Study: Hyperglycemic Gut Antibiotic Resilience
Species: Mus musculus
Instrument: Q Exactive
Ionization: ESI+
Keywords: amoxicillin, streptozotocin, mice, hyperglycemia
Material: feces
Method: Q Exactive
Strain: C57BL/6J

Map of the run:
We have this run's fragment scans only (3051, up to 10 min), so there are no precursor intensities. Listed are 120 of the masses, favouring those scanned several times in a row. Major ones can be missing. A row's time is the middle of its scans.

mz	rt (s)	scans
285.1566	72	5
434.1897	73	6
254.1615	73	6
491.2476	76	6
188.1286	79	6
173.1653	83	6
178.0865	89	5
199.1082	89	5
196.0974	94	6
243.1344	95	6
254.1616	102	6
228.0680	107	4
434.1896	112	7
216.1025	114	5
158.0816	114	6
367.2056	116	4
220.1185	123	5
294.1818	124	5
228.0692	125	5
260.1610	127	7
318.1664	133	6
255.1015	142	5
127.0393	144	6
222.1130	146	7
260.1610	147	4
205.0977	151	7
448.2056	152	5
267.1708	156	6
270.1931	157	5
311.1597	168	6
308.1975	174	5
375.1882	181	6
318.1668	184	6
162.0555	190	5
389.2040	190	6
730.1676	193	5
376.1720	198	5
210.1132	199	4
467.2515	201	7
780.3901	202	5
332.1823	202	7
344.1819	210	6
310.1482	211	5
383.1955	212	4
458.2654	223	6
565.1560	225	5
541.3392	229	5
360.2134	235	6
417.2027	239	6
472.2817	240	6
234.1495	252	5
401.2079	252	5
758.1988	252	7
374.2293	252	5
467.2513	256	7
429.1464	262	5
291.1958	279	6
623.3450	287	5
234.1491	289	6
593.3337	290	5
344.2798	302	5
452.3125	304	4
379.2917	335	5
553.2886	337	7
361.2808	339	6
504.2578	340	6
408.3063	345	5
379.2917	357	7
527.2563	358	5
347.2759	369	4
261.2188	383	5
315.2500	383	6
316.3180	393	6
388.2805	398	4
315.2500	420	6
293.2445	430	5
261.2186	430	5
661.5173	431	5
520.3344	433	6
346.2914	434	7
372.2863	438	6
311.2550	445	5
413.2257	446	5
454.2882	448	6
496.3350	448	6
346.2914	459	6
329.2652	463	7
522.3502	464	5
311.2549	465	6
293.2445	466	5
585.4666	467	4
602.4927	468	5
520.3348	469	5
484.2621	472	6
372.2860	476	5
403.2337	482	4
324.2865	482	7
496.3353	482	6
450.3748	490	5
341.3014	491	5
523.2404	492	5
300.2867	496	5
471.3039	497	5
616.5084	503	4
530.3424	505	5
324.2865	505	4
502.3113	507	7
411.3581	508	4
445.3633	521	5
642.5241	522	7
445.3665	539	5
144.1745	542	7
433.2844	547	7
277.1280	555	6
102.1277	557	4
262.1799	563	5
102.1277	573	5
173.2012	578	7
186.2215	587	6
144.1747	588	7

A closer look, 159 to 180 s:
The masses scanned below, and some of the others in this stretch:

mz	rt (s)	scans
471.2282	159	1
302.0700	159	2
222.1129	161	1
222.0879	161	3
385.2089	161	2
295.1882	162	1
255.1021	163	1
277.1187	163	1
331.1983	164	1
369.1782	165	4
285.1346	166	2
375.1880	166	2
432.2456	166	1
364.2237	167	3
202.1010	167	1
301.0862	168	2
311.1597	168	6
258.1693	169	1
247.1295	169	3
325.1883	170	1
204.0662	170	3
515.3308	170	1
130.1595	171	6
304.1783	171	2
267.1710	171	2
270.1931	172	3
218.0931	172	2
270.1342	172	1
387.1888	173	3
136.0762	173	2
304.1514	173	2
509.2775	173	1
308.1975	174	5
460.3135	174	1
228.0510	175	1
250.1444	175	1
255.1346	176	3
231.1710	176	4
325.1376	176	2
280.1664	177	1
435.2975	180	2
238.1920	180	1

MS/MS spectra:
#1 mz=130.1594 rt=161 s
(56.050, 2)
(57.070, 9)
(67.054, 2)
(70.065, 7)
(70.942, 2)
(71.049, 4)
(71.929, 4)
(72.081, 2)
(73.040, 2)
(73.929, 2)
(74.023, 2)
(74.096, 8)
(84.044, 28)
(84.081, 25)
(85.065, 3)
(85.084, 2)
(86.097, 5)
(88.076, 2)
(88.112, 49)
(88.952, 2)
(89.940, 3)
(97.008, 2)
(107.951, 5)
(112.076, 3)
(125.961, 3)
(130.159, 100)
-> Tentative composition C8H20N+.
Peak assignments: 130.159 C8H20N+ (precursor) | 88.112 C5H14N+ (loss of C3H6) | 86.097 C5H12N+ (loss of C3H8) | 74.096 C4H12N+ (loss of C4H8) | 72.081 C4H10N+ (loss of C4H10) | 57.070 C4H9+ (loss of C4H11N)

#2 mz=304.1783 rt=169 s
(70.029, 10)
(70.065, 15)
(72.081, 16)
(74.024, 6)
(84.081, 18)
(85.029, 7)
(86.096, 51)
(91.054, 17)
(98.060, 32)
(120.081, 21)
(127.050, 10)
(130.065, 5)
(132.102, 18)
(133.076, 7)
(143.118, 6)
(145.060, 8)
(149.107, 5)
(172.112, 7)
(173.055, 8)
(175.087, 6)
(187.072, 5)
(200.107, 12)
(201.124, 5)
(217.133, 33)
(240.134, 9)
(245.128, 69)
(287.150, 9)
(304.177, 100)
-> C15H22N5O2+; most likely C15H21N5O2 as [M+H]+. No structure assigned.
Peak assignments: 304.177 C15H22N5O2+ (precursor) | 287.150 C15H19N4O2+ (loss of NH3) | 245.128 C14H17N2O2+ (loss of CH5N3) | 217.133 C13H17N2O+ (loss of C2H5N3O) | 200.107 C13H14NO+ | 175.087 C10H11N2O+ | 172.112 C12H14N+ | 149.107 C9H13N2+ | 143.118 C7H15N2O+ | 133.076 C8H9N2+ | 132.102 C6H14NO2+ | 130.065 C9H8N+ | 127.050 C5H7N2O2+ | 120.081 C8H10N+ | 98.060 C5H8NO+ | 91.054 C7H7+ | 86.096 C5H12N+ | 85.029 C4H5O2+ | 84.081 C5H10N+ | 74.024 C2H4NO2+ | 72.081 C4H10N+ | 70.065 C4H8N+ | 70.029 C3H4NO+
Ranked candidates for C15H21N5O2 [M+H]+: N=C(N)NCCCC1NC(=O)C(Cc2ccccc2)NC1=O: 0.48 | none of these: 0.52

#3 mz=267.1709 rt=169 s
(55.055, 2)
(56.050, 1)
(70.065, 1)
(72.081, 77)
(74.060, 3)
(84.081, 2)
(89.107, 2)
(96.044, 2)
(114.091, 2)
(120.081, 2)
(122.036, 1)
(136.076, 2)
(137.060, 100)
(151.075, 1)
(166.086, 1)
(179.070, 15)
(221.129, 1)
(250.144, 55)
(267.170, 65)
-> [M+H]+ of C14H22N2O3, probably COc1cc(CCC(=O)NCCCCN)ccc1O. Class: Phenols.
Peak assignments: 267.170 C14H23N2O3+ (precursor) | 250.144 C14H20NO3+ (loss of NH3) | 179.070 C10H11O3+ from *C(=O)CCc1ccc(O)c(OC)c1 | 137.060 C8H9O2+ from *Cc1ccc(O)c(OC)c1 | 72.081 C4H10N+ from *CCCCN
Ranked candidates for C14H22N2O3 [M+H]+: COc1cc(CCC(=O)NCCCCN)ccc1O: 0.77 | none of these: 0.23

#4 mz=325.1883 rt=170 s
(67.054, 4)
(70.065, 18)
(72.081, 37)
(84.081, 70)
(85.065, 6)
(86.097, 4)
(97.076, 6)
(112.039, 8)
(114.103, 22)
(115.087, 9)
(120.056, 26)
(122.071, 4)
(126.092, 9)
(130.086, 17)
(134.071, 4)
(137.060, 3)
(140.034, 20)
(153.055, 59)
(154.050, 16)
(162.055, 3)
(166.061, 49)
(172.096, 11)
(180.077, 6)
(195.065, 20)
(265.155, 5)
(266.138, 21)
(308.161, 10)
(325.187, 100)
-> Composition C20H25N2O2+; not identified further.
Peak assignments: 308.161 C20H22NO2+ (loss of NH3) | 162.055 C9H8NO2+ | 137.060 C8H9O2+ | 130.086 C6H12NO2+ | 126.092 C7H12NO+ | 115.087 C5H11N2O+ | 112.039 C5H6NO2+ | 97.076 C5H9N2+ | 86.097 C5H12N+ | 85.065 C5H9O+ | 84.081 C5H10N+ | 72.081 C4H10N+ | 70.065 C4H8N+ | 67.054 C5H7+

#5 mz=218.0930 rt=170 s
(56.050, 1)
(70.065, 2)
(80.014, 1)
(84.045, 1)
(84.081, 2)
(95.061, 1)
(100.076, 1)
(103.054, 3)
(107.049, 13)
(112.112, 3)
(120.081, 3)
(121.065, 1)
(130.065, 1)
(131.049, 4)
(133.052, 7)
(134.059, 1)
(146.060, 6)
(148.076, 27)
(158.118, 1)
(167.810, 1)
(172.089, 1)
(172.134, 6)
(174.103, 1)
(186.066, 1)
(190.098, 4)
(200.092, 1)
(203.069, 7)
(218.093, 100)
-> [M+H]+ of C11H11N3O2; best candidate, uncertain: CN1C(=N)NC(=O)C1=Cc1ccc(O)cc1. Class: Carboxylic acids and derivatives.
Peak assignments: 218.093 C11H12N3O2+ (precursor) | 190.098 C10H12N3O+ (loss of CO) | 186.066 C10H8N3O+ (loss of CH4O) | 174.103 C10H12N3+ (loss of CO2) | 148.076 C9H10NO+ (loss of C2H2N2O) | 146.060 C9H8NO+ (loss of C2H4N2O) | 134.059 C8H8NO+ (loss of C3H4N2O) | 131.049 C9H7O+ (loss of C2H5N3O) | 130.065 C9H8N+ (loss of C2H4N2O2) | 121.065 C8H9O+ (loss of C3H3N3O) | 120.081 C8H10N+ (loss of C3H2N2O2) | 107.049 C7H7O+ | 103.054 C8H7+ | 70.065 C4H8N+
Ranked candidates for C11H11N3O2 [M+H]+: CN1C(=N)NC(=O)C1=Cc1ccc(O)cc1: 0.64 | none of these: 0.36

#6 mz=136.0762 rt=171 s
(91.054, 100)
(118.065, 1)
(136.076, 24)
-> Composition C8H10NO+; not identified further. This scan alone may not settle the call.
Peak assignments: 136.076 C8H10NO+ (precursor) | 91.054 C7H7+ (loss of CH3NO)

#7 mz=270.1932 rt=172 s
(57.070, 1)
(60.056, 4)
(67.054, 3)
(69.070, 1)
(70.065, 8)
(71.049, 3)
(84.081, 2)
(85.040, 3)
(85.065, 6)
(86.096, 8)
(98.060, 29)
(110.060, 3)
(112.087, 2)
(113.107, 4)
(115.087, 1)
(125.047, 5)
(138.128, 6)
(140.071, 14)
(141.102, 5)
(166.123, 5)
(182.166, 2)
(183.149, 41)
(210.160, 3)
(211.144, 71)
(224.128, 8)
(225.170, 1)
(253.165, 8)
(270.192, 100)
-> [M+H]+ of C12H23N5O2; a weak lead is cyclo(L-Leu-Arg), CC(C)CC1NC(=O)C(CCCNC(=N)N)NC1=O or something close to it. Class: Carboxylic acids and derivatives.
Peak assignments: 270.192 C12H24N5O2+ (precursor) | 253.165 C12H21N4O2+ (loss of NH3) | 211.144 C11H19N2O2+ (loss of CH5N3) | 183.149 C10H19N2O+ (loss of C2H5N3O) | 166.123 C10H16NO+ | 141.102 C7H13N2O+ | 140.071 C7H10NO2+ | 138.128 C9H16N+ | 113.107 C6H13N2+ | 110.060 C6H8NO+ | 98.060 C5H8NO+ | 86.096 C5H12N+ | 85.065 C5H9O+ | 71.049 C4H7O+ | 70.065 C4H8N+ | 67.054 C5H7+
Ranked candidates for C12H23N5O2 [M+H]+: cyclo(L-Leu-Arg), CC(C)CC1NC(=O)C(CCCNC(=N)N)NC1=O: 0.41 | CCC(C)C1NC(=O)C(CCCNC(=N)N)NC1=O (in silico): 0.05 | none of these: 0.54

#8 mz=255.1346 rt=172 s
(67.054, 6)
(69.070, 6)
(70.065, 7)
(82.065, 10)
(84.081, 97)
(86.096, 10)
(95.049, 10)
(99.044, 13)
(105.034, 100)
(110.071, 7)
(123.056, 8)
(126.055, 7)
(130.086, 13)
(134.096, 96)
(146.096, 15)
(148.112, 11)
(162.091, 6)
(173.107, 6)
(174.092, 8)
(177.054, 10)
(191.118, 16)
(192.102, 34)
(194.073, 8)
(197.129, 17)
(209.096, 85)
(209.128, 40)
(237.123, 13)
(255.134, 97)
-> C12H19N2O4+; most likely C12H18N2O4 as [M+H]+. No structure assigned. Class: Carboxylic acids and derivatives.
Peak assignments: 255.134 C12H19N2O4+ (precursor) | 237.123 C12H17N2O3+ (loss of H2O) | 209.128 C11H17N2O2+ (loss of CH2O2) | 197.129 C10H17N2O2+ (loss of C2H2O2) | 192.102 C11H14NO2+ (loss of CH5NO2) | 191.118 C11H15N2O+ (loss of CH2O2 + H2O) | 177.054 C10H9O3+ | 174.092 C11H12NO+ | 173.107 C11H13N2+ | 162.091 C10H12NO+ (loss of C2H7NO3) | 148.112 C10H14N+ | 146.096 C10H12N+ | 134.096 C9H12N+ | 130.086 C6H12NO2+ | 126.055 C6H8NO2+ | 123.056 C6H7N2O+ | 105.034 C7H5O+ | 99.044 C5H7O2+ | 95.049 C6H7O+ | 86.096 C5H12N+ | 84.081 C5H10N+ | 82.065 C5H8N+ | 70.065 C4H8N+ | 69.070 C5H9+ | 67.054 C5H7+

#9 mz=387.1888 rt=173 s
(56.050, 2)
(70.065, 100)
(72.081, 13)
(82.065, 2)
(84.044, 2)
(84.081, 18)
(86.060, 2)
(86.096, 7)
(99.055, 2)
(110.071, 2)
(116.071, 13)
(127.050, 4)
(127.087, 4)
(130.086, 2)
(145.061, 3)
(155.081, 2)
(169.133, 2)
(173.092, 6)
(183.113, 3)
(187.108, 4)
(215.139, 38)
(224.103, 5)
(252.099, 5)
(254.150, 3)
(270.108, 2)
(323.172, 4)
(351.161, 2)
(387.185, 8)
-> C16H27N4O7+; most likely C16H26N4O7 as [M+H]+. No structure assigned.
Peak assignments: 387.185 C16H27N4O7+ (precursor) | 323.172 C15H23N4O4+ (loss of CH2O2 + H2O) | 252.099 C11H14N3O4+ | 224.103 C10H14N3O3+ | 215.139 C10H19N2O3+ | 187.108 C8H15N2O3+ | 173.092 C7H13N2O3+ | 127.087 C6H11N2O+ | 116.071 C5H10NO2+ | 86.096 C5H12N+ | 84.081 C5H10N+ | 72.081 C4H10N+ | 70.065 C4H8N+
Ranked candidates for C16H26N4O7 [M+H]+: CC(C)C(NC(=O)C1CCCN1C(=O)CNC(=O)C(N)CC(=O)O)C(=O)O (in silico): 0.19 | none of these: 0.81

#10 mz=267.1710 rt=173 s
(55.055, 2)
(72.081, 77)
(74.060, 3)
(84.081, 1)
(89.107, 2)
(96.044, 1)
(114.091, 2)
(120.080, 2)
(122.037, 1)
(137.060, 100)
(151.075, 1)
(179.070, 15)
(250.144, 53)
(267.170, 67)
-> [M+H]+ of C14H22N2O3, probably COc1cc(CCC(=O)NCCCCN)ccc1O. Class: Phenols.
Peak assignments: 267.170 C14H23N2O3+ (precursor) | 250.144 C14H20NO3+ (loss of NH3) | 179.070 C10H11O3+ from *C(=O)CCc1ccc(O)c(OC)c1 | 137.060 C8H9O2+ from *Cc1ccc(O)c(OC)c1 | 72.081 C4H10N+ from *CCCCN
Ranked candidates for C14H22N2O3 [M+H]+: COc1cc(CCC(=O)NCCCCN)ccc1O: 0.77 | none of these: 0.23

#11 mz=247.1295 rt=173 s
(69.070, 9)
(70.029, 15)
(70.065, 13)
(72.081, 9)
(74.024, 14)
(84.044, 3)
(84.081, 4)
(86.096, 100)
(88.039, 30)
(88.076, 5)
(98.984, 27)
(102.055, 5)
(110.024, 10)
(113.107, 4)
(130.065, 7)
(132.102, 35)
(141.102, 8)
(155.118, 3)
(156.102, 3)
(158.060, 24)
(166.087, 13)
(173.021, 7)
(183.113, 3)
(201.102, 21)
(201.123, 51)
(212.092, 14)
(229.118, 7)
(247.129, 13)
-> C10H19N2O5+; most likely C10H18N2O5 as [M+H]+. No structure assigned.
Peak assignments: 247.129 C10H19N2O5+ (precursor) | 229.118 C10H17N2O4+ (loss of H2O) | 212.092 C10H14NO4+ (loss of H2O + NH3) | 201.123 C9H17N2O3+ (loss of CH2O2) | 166.087 C9H12NO2+ | 158.060 C10H8NO+ | 141.102 C7H13N2O+ | 132.102 C6H14NO2+ | 130.065 C9H8N+ | 110.024 C5H4NO2+ | 102.055 C4H8NO2+ | 88.076 C4H10NO+ | 88.039 C3H6NO2+ | 86.096 C5H12N+ | 84.081 C5H10N+ | 74.024 C2H4NO2+ | 72.081 C4H10N+ | 70.065 C4H8N+ | 70.029 C3H4NO+ | 69.070 C5H9+
Ranked candidates for C10H18N2O5 [M+H]+: beta-Aspartylleucine, CC(C)CC(NC(=O)CC(N)C(=O)O)C(=O)O: 0.43 | Asp-Ile, CCC(C)C(NC(=O)C(N)CC(=O)O)C(=O)O: 0.03 | none of these: 0.54

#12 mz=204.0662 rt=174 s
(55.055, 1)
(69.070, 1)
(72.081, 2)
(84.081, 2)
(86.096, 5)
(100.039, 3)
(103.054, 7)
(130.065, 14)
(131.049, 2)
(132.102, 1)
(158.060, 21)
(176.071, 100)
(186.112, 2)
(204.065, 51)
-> C11H10NO3+; most likely C11H9NO3 as [M+H]+. No structure assigned. Class: Quinolines and derivatives.
Peak assignments: 204.065 C11H10NO3+ (precursor) | 176.071 C10H10NO2+ (loss of CO) | 158.060 C10H8NO+ (loss of CH2O2) | 130.065 C9H8N+ (loss of C2H2O3) | 103.054 C8H7+

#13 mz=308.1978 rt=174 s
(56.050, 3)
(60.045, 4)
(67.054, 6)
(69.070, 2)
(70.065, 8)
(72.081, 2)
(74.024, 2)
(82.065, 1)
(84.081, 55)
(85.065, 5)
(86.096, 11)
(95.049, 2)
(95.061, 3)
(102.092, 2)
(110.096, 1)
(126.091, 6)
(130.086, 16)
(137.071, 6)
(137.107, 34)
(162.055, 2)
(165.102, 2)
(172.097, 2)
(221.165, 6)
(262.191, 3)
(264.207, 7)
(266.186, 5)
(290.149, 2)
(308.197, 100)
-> Composition C16H26N3O3+; not identified further.
Peak assignments: 308.197 C16H26N3O3+ (precursor) | 266.186 C14H24N3O2+ (loss of C2H2O) | 264.207 C15H26N3O+ (loss of CO2) | 262.191 C15H24N3O+ (loss of CH2O2) | 221.165 C13H21N2O+ (loss of C3H5NO2) | 172.097 C8H14NO3+ | 137.107 C8H13N2+ | 137.071 C7H9N2O+ | 130.086 C6H12NO2+ | 126.091 C7H12NO+ | 95.061 C5H7N2+ | 86.096 C5H12N+ | 85.065 C5H9O+ | 84.081 C5H10N+ | 70.065 C4H8N+ | 67.054 C5H7+ | 60.045 C2H6NO+ | 56.050 C3H6N+
Ranked candidates for C16H25N3O3 [M+H]+: CC(=O)NC(CCCCn1c(C)nc2c1CCCC2)C(=O)O (in silico): 0.09 | CC(=O)NC(CCCCn1ccnc1C1CCCC1)C(=O)O (in silico): 0.04 | none of these: 0.87

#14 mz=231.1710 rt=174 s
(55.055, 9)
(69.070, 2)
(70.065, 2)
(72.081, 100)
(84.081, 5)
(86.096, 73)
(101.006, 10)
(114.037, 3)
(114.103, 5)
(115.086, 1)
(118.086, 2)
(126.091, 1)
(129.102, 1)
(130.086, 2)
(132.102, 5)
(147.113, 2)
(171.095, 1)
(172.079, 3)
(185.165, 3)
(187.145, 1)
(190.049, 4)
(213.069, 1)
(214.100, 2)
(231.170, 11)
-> C11H22N2O3, [M+H]+: ValylIsoleucine or an isomer (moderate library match). C(C)C(C)C(NC(=O)C(N)C(C)C)C(=O)O.
Peak assignments: 231.170 C11H23N2O3+ (precursor) | 185.165 C10H21N2O+ (loss of CH2O2) | 132.102 C6H14NO2+ (loss of C5H9NO) | 129.102 C6H13N2O+ | 86.096 C5H12N+ | 84.081 C5H10N+ | 72.081 C4H10N+ | 70.065 C4H8N+ | 55.055 C4H7+

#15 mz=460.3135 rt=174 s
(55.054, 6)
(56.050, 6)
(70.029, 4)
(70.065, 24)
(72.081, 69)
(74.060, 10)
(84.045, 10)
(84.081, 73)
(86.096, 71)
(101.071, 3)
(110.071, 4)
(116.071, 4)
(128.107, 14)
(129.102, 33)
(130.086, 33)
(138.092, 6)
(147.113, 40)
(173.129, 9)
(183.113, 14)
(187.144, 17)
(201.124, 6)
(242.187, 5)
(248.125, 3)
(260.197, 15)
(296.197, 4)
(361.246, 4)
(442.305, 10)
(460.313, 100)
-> C21H42N5O6+; most likely C21H41N5O6 as [M+H]+. No structure assigned.
Peak assignments: 460.313 C21H42N5O6+ (precursor) | 442.305 C21H40N5O5+ (loss of H2O) | 361.246 C16H33N4O5+ (loss of C5H9NO) | 296.197 C15H26N3O3+ | 260.197 C12H26N3O3+ | 248.125 C9H18N3O5+ | 242.187 C12H24N3O2+ | 201.124 C9H17N2O3+ | 187.144 C9H19N2O2+ | 183.113 C9H15N2O2+ | 173.129 C8H17N2O2+ | 147.113 C6H15N2O2+ | 138.092 C8H12NO+ | 130.086 C6H12NO2+ | 129.102 C6H13N2O+ | 128.107 C7H14NO+ | 116.071 C5H10NO2+ | 110.071 C5H8N3+ | 101.071 C4H9N2O+ | 86.096 C5H12N+ | 84.081 C5H10N+ | 84.045 C4H6NO+ | 74.060 C3H8NO+ | 72.081 C4H10N+ | 70.065 C4H8N+ | 70.029 C3H4NO+ | 56.050 C3H6N+ | 55.054 C4H7+

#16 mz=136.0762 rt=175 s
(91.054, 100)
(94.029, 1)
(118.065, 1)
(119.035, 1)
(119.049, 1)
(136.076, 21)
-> Composition C8H10NO+; not identified further.
Peak assignments: 136.076 C8H10NO+ (precursor) | 91.054 C7H7+ (loss of CH3NO)

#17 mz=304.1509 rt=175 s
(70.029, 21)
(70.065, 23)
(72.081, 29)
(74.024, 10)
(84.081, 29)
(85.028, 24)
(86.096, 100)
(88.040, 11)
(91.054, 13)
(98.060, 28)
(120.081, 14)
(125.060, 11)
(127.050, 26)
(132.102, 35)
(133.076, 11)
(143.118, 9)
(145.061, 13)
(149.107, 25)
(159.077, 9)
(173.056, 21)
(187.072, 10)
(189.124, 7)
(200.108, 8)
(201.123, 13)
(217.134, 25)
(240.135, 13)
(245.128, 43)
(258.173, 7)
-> C12H22N3O6+; most likely C12H21N3O6 as [M+H]+. No structure assigned.
Peak assignments: 240.135 C11H18N3O3+ (loss of CH2O2 + H2O) | 201.123 C9H17N2O3+ | 189.124 C8H17N2O3+ | 187.072 C7H11N2O4+ | 173.056 C6H9N2O4+ | 159.077 C6H11N2O3+ | 149.107 C9H13N2+ | 145.061 C5H9N2O3+ | 143.118 C7H15N2O+ | 133.076 C8H9N2+ | 132.102 C6H14NO2+ | 127.050 C5H7N2O2+ | 125.060 C7H9O2+ | 120.081 C8H10N+ | 98.060 C5H8NO+ | 91.054 C7H7+ | 88.040 C3H6NO2+ | 86.096 C5H12N+ | 85.028 C4H5O2+ | 84.081 C5H10N+ | 74.024 C2H4NO2+ | 72.081 C4H10N+ | 70.065 C4H8N+ | 70.029 C3H4NO+

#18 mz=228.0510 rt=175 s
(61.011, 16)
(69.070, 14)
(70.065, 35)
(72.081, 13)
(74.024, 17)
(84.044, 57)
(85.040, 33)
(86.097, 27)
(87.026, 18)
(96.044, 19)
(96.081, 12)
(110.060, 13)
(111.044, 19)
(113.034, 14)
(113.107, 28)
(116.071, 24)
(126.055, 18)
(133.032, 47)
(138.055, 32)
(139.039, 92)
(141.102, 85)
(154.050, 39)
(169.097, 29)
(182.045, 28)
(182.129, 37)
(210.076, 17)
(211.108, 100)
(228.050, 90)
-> Tentative composition C9H10NO6+. This scan alone may not settle the call.

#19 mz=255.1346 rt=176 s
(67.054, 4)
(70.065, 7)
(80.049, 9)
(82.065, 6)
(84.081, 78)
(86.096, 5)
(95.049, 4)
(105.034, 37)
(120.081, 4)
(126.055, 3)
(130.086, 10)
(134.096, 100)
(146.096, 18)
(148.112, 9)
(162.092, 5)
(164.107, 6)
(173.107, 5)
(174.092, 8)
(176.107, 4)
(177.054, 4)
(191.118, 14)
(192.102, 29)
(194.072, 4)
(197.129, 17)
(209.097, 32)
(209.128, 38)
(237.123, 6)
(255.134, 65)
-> C12H19N2O4+; most likely C12H18N2O4 as [M+H]+. No structure assigned. Class: Carboxylic acids and derivatives.
Peak assignments: 255.134 C12H19N2O4+ (precursor) | 237.123 C12H17N2O3+ (loss of H2O) | 209.128 C11H17N2O2+ (loss of CH2O2) | 197.129 C10H17N2O2+ (loss of C2H2O2) | 192.102 C11H14NO2+ (loss of CH5NO2) | 191.118 C11H15N2O+ (loss of CH2O2 + H2O) | 177.054 C10H9O3+ | 174.092 C11H12NO+ | 173.107 C11H13N2+ | 164.107 C10H14NO+ (loss of C2H5NO3) | 162.092 C10H12NO+ (loss of C2H7NO3) | 148.112 C10H14N+ | 146.096 C10H12N+ | 134.096 C9H12N+ | 130.086 C6H12NO2+ | 105.034 C7H5O+ | 86.096 C5H12N+ | 84.081 C5H10N+ | 82.065 C5H8N+ | 80.049 C5H6N+ | 70.065 C4H8N+

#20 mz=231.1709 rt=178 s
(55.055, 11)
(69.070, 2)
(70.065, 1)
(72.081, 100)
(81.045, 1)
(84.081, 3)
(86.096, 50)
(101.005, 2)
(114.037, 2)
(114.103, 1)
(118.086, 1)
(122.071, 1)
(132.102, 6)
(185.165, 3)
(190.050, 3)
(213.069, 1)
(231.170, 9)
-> C11H23N2O3+; most likely C11H22N2O3 as [M+H]+. No structure assigned. Class: Carboxylic acids and derivatives.
Peak assignments: 231.170 C11H23N2O3+ (precursor) | 132.102 C6H14NO2+ (loss of C5H9NO) | 86.096 C5H12N+ | 72.081 C4H10N+ | 55.055 C4H7+
Ranked candidates for C11H22N2O3 [M+H]+: Valylleucine, CC(C)CC(NC(=O)C(N)C(C)C)C(=O)O: 0.08 | ValylIsoleucine, CCC(C)C(NC(=O)C(N)C(C)C)C(=O)O: 0.05 | none of these: 0.87

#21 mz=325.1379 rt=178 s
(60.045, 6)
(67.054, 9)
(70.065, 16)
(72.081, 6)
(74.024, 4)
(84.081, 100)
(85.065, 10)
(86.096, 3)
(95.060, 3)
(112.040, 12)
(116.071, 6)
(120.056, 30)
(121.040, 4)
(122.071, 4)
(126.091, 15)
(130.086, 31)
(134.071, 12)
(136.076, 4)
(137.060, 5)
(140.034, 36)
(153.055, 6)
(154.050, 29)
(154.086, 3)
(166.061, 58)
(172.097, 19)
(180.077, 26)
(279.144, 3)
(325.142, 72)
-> Candidate ion formulas, none certain: C15H21N2O6+ 0.10. Small ions: 116.071 C5H10NO2+, 84.081 C5H10N+, 72.081 C4H10N+, 70.065 C4H8N+, 60.045 C2H6NO+. Often a marker: 84.081 (lysine or pipecolate immonium), 70.065 (proline immonium); isomers are possible.

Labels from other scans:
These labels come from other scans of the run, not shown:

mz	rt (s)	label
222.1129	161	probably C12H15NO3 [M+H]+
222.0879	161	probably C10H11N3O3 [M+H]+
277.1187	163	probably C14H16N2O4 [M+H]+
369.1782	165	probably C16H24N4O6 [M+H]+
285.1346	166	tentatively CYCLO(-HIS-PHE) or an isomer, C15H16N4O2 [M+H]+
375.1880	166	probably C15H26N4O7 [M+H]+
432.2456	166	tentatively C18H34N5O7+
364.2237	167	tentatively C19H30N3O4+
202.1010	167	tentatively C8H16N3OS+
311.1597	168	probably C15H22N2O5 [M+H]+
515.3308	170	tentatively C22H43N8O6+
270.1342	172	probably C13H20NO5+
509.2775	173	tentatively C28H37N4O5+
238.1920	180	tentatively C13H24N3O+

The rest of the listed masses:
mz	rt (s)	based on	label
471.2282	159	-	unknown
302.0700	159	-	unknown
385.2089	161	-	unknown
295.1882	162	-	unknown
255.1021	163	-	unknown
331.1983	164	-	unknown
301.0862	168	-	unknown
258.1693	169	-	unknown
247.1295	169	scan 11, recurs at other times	probably C10H18N2O5 [M+H]+ (perhaps background, or a peak's tail)
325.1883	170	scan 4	C20H25N2O2+
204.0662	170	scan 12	probably C11H9NO3 [M+H]+
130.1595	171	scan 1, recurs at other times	tentatively C8H20N+ (perhaps background, or a peak's tail)
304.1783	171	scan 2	probably C15H21N5O2 [M+H]+
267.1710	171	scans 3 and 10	likely COc1cc(CCC(=O)NCCCCN)ccc1O, C14H22N2O3 [M+H]+
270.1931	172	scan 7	tentatively cyclo(L-Leu-Arg) or an isomer, C12H23N5O2 [M+H]+
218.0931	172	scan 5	tentatively CN1C(=N)NC(=O)C1=Cc1ccc(O)cc1, C11H11N3O2 [M+H]+
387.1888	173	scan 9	probably C16H26N4O7 [M+H]+
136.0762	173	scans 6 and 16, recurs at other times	probably C8H10NO+ (perhaps background, or a peak's tail)
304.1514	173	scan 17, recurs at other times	probably C12H21N3O6 [M+H]+ (perhaps background, or a peak's tail)
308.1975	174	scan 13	C16H26N3O3+
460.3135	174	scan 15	probably C21H41N5O6 [M+H]+
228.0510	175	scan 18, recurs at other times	tentatively C9H10NO6+ (perhaps background, or a peak's tail)
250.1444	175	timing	probably [M+H-NH3]+ of the molecule that gives 267.1710 (likely COc1cc(CCC(=O)NCCCCN)ccc1O)
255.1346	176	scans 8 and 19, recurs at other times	probably C12H18N2O4 [M+H]+ (perhaps background, or a peak's tail)
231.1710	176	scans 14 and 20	tentatively ValylIsoleucine or an isomer, C11H22N2O3 [M+H]+
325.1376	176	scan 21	unknown
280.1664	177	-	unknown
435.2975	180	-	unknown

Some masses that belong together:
- At 171 s, 2 masses probably come from one molecule, likely COc1cc(CCC(=O)NCCCCN)ccc1O (C14H22N2O3): 267.1710 [M+H]+ and 250.1444 [M+H-NH3]+.